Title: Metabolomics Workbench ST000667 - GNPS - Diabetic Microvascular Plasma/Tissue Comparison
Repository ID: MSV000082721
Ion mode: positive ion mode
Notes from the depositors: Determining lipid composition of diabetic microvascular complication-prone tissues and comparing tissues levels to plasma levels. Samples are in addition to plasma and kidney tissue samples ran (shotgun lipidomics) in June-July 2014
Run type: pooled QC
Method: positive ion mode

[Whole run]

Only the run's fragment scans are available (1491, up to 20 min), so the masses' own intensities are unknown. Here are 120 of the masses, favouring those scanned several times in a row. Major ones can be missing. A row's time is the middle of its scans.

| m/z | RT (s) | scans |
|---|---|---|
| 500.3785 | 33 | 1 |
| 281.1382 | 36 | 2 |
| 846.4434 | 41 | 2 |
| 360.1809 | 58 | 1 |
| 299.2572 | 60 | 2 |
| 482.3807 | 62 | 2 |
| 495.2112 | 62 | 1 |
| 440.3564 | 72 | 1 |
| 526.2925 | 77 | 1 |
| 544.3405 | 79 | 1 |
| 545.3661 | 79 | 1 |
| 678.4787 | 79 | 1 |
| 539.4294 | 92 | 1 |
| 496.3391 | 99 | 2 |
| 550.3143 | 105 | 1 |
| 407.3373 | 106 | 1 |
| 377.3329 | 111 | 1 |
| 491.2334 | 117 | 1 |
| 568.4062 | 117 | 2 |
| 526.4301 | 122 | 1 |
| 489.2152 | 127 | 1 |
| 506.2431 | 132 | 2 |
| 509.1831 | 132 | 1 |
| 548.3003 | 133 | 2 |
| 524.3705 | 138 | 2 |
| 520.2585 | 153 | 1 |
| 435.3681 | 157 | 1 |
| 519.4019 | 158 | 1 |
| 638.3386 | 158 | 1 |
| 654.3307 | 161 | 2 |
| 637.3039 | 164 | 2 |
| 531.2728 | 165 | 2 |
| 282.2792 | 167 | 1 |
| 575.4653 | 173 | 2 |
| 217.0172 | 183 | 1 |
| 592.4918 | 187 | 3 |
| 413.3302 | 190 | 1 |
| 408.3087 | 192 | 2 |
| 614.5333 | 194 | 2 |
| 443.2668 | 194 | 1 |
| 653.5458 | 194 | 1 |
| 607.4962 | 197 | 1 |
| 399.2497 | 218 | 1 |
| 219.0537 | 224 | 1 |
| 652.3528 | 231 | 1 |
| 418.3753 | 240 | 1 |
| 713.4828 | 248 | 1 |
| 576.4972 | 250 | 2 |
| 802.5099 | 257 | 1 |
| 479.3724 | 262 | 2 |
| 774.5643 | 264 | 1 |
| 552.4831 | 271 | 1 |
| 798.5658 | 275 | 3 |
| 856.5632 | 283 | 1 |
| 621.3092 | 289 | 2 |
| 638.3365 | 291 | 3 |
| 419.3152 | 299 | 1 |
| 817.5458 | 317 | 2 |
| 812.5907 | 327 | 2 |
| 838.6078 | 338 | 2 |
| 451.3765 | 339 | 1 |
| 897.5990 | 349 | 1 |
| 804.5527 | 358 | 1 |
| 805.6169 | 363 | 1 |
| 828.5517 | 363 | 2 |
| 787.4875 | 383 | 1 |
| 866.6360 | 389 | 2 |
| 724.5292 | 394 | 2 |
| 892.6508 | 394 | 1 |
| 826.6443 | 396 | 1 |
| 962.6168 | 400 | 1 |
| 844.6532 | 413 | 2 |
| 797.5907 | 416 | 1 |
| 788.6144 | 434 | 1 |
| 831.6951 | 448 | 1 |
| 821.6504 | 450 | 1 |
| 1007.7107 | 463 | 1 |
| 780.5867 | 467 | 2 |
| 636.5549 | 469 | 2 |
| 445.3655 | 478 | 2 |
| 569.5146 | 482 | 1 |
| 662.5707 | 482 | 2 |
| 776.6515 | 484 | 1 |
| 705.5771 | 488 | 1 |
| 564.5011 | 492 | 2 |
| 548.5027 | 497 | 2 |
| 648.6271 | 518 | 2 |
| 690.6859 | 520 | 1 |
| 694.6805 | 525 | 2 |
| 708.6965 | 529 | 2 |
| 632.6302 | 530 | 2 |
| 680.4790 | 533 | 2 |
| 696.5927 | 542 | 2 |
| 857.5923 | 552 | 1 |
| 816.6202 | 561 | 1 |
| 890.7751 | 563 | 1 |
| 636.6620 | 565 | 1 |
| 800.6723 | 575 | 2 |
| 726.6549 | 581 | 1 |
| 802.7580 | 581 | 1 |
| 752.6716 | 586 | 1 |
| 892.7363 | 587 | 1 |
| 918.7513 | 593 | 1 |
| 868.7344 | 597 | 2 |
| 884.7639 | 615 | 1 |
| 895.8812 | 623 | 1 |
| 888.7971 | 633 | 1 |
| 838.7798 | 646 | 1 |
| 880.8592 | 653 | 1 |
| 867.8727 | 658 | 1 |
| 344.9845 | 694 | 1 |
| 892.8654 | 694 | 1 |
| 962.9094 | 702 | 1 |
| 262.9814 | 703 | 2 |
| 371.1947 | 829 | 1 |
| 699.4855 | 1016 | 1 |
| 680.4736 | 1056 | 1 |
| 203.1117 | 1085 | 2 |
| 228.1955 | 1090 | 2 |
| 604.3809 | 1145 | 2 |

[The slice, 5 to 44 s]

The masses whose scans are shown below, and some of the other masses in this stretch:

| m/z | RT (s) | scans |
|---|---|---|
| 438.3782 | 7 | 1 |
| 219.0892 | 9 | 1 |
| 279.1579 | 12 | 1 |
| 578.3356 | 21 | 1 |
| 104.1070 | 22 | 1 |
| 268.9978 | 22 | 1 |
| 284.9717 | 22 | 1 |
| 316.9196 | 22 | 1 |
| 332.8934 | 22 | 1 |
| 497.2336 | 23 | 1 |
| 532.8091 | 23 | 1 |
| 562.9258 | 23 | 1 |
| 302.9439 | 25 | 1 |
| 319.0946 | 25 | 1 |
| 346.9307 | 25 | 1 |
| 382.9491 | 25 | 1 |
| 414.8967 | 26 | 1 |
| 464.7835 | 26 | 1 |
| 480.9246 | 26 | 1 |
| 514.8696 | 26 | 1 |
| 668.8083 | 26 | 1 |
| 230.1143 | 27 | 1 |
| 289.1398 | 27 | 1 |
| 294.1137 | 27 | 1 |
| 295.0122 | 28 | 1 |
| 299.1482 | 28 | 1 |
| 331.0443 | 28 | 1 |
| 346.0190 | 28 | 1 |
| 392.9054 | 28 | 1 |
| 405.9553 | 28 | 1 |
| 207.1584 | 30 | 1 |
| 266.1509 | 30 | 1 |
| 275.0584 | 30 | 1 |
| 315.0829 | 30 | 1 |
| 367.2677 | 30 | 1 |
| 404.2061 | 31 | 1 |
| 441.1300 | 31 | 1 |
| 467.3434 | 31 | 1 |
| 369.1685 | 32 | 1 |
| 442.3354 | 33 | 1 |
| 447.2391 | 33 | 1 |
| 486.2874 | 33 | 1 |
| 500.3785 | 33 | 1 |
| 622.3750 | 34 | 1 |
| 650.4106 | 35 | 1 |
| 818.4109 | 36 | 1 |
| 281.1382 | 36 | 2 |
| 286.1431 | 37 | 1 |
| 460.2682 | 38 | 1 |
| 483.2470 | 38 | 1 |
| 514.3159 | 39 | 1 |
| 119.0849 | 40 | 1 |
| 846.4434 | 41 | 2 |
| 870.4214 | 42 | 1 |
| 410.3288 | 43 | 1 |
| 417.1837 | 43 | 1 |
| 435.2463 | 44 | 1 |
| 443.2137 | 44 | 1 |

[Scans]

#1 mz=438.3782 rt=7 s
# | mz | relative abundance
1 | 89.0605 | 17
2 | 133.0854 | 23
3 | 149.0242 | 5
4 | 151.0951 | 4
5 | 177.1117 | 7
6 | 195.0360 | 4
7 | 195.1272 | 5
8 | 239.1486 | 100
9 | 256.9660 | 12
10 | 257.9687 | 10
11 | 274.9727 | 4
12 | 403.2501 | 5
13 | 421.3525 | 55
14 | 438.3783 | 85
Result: Ion C23H52NO6+, likely [M+NH4]+ of C23H48O6; structure open. Estimated probability 0.94. Likely class: Organooxygen compounds.
Peak formulas, by exact mass: 239.1486 = C10H23O6+; 421.3525 = C23H49O6+ (loss of NH3); 438.3783 = C23H52NO6+ precursor
Candidates for C23H48O6 [M+NH4]+, with the chance of each: 2-[2-[2-[2-(2-tridecoxyethoxy)ethoxy]ethoxy]ethoxy]ethanol, CCCCCCCCCCCCCOCCOCCOCCOCCOCCO (20%); CCCCCCCCCCCC(C)OCCOCCOCCOCCOCCO (in silico) (8%); CC(C)CC(C)CCCC(C)CCOCCOCCOCCOCCOCCO (3%); something else (69%)

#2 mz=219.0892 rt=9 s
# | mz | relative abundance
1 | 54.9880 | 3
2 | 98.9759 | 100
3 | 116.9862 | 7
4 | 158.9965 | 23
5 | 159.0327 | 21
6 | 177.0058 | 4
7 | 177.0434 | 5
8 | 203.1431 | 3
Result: Likely metal adduct ion. Estimated probability 0.71.

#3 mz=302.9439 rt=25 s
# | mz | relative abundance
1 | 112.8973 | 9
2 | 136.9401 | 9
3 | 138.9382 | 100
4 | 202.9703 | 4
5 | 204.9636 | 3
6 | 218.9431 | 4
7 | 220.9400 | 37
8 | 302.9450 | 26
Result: Likely inorganic or metal-containing ion. Estimated probability 0.80.

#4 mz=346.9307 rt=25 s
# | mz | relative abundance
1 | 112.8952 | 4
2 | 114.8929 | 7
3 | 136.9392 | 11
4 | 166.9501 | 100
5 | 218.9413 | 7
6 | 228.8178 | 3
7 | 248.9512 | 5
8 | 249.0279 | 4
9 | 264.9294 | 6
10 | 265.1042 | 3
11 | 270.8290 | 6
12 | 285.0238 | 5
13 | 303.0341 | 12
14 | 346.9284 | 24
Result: Likely inorganic or metal-containing ion. Estimated probability 0.80.

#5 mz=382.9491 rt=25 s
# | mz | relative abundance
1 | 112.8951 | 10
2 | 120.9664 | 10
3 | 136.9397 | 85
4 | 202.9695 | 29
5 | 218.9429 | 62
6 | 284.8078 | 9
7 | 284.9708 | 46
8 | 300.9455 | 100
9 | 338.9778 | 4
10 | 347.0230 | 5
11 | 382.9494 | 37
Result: Likely inorganic or metal-containing ion. Estimated probability 0.80.

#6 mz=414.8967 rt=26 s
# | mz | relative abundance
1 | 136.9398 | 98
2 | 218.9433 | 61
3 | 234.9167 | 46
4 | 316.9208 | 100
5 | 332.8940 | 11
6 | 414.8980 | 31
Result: Likely inorganic or metal-containing ion. Estimated probability 0.80.

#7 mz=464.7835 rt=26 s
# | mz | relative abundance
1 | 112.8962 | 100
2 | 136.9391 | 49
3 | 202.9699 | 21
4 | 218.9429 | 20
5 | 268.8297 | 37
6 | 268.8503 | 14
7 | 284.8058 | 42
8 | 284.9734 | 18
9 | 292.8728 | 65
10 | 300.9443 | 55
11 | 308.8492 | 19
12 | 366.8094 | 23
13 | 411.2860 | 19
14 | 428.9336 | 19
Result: Likely inorganic or metal-containing ion. Estimated probability 0.80.

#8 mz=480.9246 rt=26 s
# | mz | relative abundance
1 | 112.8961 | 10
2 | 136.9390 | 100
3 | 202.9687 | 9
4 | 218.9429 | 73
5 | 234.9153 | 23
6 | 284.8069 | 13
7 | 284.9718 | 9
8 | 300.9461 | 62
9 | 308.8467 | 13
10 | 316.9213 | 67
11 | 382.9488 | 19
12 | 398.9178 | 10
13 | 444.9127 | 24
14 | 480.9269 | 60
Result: Likely inorganic or metal-containing ion. Estimated probability 0.80.

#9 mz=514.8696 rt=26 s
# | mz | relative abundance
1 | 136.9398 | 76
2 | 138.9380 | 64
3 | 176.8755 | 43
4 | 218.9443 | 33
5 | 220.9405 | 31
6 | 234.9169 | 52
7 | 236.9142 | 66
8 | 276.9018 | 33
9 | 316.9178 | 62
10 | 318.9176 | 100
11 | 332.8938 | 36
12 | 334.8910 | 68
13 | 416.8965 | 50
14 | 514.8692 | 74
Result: Likely inorganic or metal-containing ion. Estimated probability 0.80.

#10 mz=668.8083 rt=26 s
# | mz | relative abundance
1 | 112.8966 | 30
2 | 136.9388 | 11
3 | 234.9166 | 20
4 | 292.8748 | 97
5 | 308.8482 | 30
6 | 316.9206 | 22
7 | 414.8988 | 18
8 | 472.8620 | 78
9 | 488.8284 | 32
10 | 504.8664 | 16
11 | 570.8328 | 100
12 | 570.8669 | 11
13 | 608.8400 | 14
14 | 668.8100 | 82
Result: Likely inorganic or metal-containing ion. Estimated probability 0.80.

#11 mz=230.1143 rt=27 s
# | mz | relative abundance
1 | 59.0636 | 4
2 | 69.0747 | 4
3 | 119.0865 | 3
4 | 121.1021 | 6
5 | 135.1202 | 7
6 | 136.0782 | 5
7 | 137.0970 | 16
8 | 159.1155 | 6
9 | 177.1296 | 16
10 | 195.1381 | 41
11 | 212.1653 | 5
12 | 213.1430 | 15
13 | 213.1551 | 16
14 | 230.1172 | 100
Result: Tentative composition C9H21KNO3+. Another ion of the same compound would help confirm this.

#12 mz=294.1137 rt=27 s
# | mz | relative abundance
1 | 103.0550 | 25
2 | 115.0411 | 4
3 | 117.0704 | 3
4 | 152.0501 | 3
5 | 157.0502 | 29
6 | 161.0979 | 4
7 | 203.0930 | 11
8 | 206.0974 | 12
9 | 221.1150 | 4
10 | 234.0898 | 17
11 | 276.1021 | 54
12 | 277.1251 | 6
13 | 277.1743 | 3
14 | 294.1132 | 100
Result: Best structure, with high confidence: oxaprozin, O=C(O)CCc1nc(-c2ccccc2)c(-c2ccccc2)o1 (C18H15NO3, [M+H]+). Estimated probability 0.99. Likely class: Azoles.
Peak formulas, by exact mass: 103.0550 = C8H7+; 117.0704 = C9H9+; 152.0501 = C11H6N+; 206.0974 = C15H12N+ (loss of C3H4O3); 276.1021 = C18H14NO2+ (loss of H2O); 294.1132 = C18H16NO3+ precursor
Candidates for C18H15NO3 [M+H]+, with the chance of each: oxaprozin, O=C(O)CCc1nc(-c2ccccc2)c(-c2ccccc2)o1 (99%); something else (1%)

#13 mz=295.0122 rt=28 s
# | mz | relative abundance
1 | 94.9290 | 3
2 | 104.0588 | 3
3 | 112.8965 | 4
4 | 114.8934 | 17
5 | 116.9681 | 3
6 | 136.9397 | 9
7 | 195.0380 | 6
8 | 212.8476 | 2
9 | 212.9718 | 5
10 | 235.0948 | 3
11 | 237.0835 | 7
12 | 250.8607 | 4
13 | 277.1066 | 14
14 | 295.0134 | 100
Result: Likely inorganic or metal-containing ion. A better scan would help confirm this. Estimated probability 0.78.

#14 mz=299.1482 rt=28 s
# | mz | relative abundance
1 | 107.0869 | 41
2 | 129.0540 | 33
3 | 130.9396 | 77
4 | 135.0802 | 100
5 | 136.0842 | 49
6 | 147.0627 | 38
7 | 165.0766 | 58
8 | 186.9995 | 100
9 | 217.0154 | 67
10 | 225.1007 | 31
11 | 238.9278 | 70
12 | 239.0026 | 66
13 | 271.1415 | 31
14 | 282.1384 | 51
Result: Fragments with one fitting formula: 107.0869 C8H11+. No confident formula. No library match.

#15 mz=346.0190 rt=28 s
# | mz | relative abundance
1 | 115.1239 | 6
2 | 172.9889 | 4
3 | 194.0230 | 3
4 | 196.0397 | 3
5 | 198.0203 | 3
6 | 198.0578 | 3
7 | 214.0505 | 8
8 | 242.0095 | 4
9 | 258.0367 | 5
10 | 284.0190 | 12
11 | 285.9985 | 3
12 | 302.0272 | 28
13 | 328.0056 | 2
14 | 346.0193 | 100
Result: Likely metal adduct ion. Estimated probability 0.65.

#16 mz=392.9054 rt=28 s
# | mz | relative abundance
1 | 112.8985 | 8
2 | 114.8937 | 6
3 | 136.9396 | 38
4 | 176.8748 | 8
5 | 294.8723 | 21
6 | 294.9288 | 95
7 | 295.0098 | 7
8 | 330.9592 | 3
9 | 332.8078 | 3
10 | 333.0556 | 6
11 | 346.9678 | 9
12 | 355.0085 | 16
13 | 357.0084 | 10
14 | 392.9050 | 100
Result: Likely inorganic or metal-containing ion. Estimated probability 0.80.

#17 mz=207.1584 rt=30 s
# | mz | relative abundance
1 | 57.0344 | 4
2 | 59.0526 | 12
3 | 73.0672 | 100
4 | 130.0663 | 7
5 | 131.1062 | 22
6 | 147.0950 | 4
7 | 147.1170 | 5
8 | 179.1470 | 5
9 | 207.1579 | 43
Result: Composition C10H23O4+; not identified further. Another ion of the same compound would help confirm this.

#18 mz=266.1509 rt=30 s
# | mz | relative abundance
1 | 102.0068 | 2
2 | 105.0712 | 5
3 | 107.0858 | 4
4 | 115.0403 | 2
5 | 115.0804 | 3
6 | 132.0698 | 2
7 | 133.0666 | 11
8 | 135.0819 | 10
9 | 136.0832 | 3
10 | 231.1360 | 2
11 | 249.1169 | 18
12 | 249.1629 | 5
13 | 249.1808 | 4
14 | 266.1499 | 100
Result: Fragments with one fitting formula: 135.0819 C9H11O+, 107.0858 C8H11+, 105.0712 C8H9+. No confident formula. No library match.

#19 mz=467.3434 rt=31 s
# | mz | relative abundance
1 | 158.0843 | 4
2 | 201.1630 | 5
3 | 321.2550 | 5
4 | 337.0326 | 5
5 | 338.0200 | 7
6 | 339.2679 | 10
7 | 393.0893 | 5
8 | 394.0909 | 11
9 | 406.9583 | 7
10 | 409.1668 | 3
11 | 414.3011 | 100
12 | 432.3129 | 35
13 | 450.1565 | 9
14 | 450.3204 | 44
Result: Tentative composition C26H47N2O5+. This spectrum alone may not be enough to confirm it. Estimated probability 0.57.
Peak formulas, by exact mass: 201.1630 = C15H21+; 321.2550 = C19H33N2O2+; 339.2679 = C24H35O+; 414.3011 = C26H40NO3+ (loss of 2 H2O + NH3); 432.3129 = C26H42NO4+ (loss of H2O + NH3); 450.3204 = C26H44NO5+ (loss of NH3)
Candidates for C26H43NO5 [M+NH4]+, with the chance of each: Glycohyodeoxycholic acid, CC(CCC(=O)NCC(=O)O)C1CCC2C3CC(O)C4CC(O)CCC4(C)C3CCC12C (5%); Glycoursodeoxycholic acid, CC(CCC(=O)NCC(=O)O)C1CCC2C3C(O)CC4CC(O)CCC4(C)C3CCC12C (5%); glycodeoxycholic acid, CC(CCC(=O)NCC(=O)O)C1CCC2C3CCC4CC(O)CCC4(C)C3CC(O)C12C (4%); something else (86%)

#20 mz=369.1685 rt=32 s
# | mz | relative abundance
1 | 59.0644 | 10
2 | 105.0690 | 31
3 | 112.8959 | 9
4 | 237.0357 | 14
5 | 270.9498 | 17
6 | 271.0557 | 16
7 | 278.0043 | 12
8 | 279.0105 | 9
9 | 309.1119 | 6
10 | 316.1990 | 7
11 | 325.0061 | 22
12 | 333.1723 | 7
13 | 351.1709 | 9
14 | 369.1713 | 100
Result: Tentative composition C22H25O5+.

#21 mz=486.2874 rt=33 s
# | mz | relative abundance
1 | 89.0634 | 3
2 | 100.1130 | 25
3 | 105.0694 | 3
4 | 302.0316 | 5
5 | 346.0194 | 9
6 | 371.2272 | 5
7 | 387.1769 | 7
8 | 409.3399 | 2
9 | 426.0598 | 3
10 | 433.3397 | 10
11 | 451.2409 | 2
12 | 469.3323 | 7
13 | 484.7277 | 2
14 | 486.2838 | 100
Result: Fragments with one fitting formula: 100.1130 C6H14N+. No confident formula. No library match.

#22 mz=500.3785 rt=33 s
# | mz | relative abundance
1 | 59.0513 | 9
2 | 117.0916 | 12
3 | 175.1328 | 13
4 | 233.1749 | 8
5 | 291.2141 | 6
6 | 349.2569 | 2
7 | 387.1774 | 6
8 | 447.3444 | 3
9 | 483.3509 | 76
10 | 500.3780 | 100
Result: Tentatively PPG (8), CC(O)COC(C)COC(C)COC(C)COC(C)COC(C)COC(C)COC(C)CO or a related isomer (C24H50O9, [M+NH4]+). Estimated probability 0.67.
Peak formulas, by exact mass: 117.0916 = C6H13O2+; 175.1328 = C9H19O3+; 233.1749 = C12H25O4+; 483.3509 = C24H51O9+ (loss of NH3); 500.3780 = C24H54NO9+ precursor
Candidates for C24H50O9 [M+NH4]+, with the chance of each: PPG (8), CC(O)COC(C)COC(C)COC(C)COC(C)COC(C)COC(C)COC(C)CO (19%); CC(O)COC(C)COC(C)COC(C)COCC(C)OCC(C)OCC(C)OCC(C)O (7%); OCCCOCCCOCCCOCCCOCCCOCCCOCCCOCCCO (6%); something else (68%)

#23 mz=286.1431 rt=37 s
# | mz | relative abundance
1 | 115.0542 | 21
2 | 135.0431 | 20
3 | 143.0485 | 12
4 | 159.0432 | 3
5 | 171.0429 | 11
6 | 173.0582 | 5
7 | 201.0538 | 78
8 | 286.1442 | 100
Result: Neutral formula C17H19NO3 ([M+H]+); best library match Piperine, SMILES O=C(C=CC=Cc1ccc2c(c1)OCO2)N1CCCCC1.
Peak formulas, by exact mass: 115.0542 = C9H7+; 143.0485 = C10H7O+; 201.0538 = C12H9O3+ (piece *C(=O)C=CC=Cc1ccc2c(c1)OCO2); 286.1442 = C17H20NO3+ precursor

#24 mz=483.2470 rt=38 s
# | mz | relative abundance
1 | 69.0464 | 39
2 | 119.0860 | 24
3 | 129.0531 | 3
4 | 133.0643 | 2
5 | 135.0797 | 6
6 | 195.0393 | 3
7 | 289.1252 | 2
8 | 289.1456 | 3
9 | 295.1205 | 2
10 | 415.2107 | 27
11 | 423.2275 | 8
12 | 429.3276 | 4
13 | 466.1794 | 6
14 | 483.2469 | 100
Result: Losses from the precursor: C2H4O2 to 423.2275. Fragments with one fitting formula: 119.0860 C9H11+. No confident formula. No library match.

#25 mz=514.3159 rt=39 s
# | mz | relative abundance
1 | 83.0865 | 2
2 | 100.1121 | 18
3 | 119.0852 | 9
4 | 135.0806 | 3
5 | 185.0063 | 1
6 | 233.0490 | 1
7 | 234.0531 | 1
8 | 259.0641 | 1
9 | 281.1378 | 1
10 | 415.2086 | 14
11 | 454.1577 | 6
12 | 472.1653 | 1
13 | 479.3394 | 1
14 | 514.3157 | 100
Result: Fragments with one fitting formula: 100.1121 C6H14N+, 83.0865 C6H11+. No confident formula. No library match.

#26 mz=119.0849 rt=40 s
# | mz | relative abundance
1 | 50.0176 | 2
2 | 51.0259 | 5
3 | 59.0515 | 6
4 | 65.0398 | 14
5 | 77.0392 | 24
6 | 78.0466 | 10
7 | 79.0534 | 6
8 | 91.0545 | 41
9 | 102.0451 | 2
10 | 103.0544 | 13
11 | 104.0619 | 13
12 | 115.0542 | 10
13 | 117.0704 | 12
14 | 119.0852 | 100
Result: Composition C9H11+; not identified further. Estimated probability 1.00. Likely class: Benzene and substituted derivatives.
Peak formulas, by exact mass: 65.0398 = C5H5+ (loss of C4H6); 77.0392 = C6H5+ (loss of C3H6); 78.0466 = C6H6+•; 79.0534 = C6H7+ (loss of C3H4); 91.0545 = C7H7+ (loss of C2H4); 103.0544 = C8H7+ (loss of CH4); 104.0619 = C8H8+•; 119.0852 = C9H11+ precursor

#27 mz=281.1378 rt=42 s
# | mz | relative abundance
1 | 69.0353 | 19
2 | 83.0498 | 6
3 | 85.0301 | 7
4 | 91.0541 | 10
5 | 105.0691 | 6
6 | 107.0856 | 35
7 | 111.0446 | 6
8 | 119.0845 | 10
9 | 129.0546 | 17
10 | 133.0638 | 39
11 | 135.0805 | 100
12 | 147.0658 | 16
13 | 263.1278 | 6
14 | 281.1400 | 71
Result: Composition C15H21O5+; not identified further. Estimated probability 0.99.
Peak formulas, by exact mass: 83.0498 = C5H7O+; 91.0541 = C7H7+; 105.0691 = C8H9+; 107.0856 = C8H11+; 111.0446 = C6H7O2+; 129.0546 = C6H9O3+; 135.0805 = C9H11O+; 147.0658 = C6H11O4+; 263.1278 = C15H19O4+ (loss of H2O); 281.1400 = C15H21O5+ precursor

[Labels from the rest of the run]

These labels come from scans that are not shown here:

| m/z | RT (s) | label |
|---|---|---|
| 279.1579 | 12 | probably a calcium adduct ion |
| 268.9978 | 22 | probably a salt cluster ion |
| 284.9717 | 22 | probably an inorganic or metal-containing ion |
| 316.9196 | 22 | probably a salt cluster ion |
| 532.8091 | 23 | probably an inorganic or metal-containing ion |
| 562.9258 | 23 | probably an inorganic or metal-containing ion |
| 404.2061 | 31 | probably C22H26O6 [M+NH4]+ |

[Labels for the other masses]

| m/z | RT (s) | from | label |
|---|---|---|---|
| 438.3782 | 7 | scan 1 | probably C23H48O6 [M+NH4]+ |
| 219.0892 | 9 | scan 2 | probably a metal adduct ion |
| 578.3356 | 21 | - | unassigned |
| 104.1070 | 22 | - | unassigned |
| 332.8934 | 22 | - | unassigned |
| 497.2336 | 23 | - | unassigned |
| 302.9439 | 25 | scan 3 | probably an inorganic or metal-containing ion |
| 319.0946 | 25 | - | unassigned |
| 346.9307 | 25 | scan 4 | probably an inorganic or metal-containing ion |
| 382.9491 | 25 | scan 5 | probably an inorganic or metal-containing ion |
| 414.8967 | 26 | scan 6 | probably an inorganic or metal-containing ion |
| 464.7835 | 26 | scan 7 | probably an inorganic or metal-containing ion |
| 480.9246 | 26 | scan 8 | probably an inorganic or metal-containing ion |
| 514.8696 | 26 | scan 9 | probably an inorganic or metal-containing ion |
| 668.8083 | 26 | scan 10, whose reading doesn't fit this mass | unassigned |
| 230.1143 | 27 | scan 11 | tentatively C9H21KNO3+ |
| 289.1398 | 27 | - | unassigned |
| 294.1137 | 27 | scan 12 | oxaprozin, C18H15NO3 [M+H]+ |
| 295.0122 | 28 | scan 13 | probably an inorganic or metal-containing ion |
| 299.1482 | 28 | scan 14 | unassigned |
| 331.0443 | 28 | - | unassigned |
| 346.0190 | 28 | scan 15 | probably a metal adduct ion |
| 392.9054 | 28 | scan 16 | probably an inorganic or metal-containing ion |
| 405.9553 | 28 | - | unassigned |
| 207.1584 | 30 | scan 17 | probably C10H23O4+ |
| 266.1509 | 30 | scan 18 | unassigned |
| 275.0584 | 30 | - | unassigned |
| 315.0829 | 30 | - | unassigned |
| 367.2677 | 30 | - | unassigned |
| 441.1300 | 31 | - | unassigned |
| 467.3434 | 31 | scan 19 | tentatively C26H47N2O5+ |
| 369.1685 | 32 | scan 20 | tentatively C22H25O5+ |
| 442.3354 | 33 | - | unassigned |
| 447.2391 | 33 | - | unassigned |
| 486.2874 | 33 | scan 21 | unassigned |
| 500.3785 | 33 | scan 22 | tentatively PPG (8) or an isomer, C24H50O9 [M+NH4]+, usually a lab contaminant |
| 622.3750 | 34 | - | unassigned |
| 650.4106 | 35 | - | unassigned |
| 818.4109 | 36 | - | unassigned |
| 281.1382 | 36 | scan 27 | C15H21O5+ |
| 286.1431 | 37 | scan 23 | putatively Piperine, C17H19NO3 [M+H]+ |
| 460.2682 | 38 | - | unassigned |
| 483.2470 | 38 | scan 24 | unassigned |
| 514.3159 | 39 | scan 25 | unassigned |
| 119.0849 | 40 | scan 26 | C9H11+ |
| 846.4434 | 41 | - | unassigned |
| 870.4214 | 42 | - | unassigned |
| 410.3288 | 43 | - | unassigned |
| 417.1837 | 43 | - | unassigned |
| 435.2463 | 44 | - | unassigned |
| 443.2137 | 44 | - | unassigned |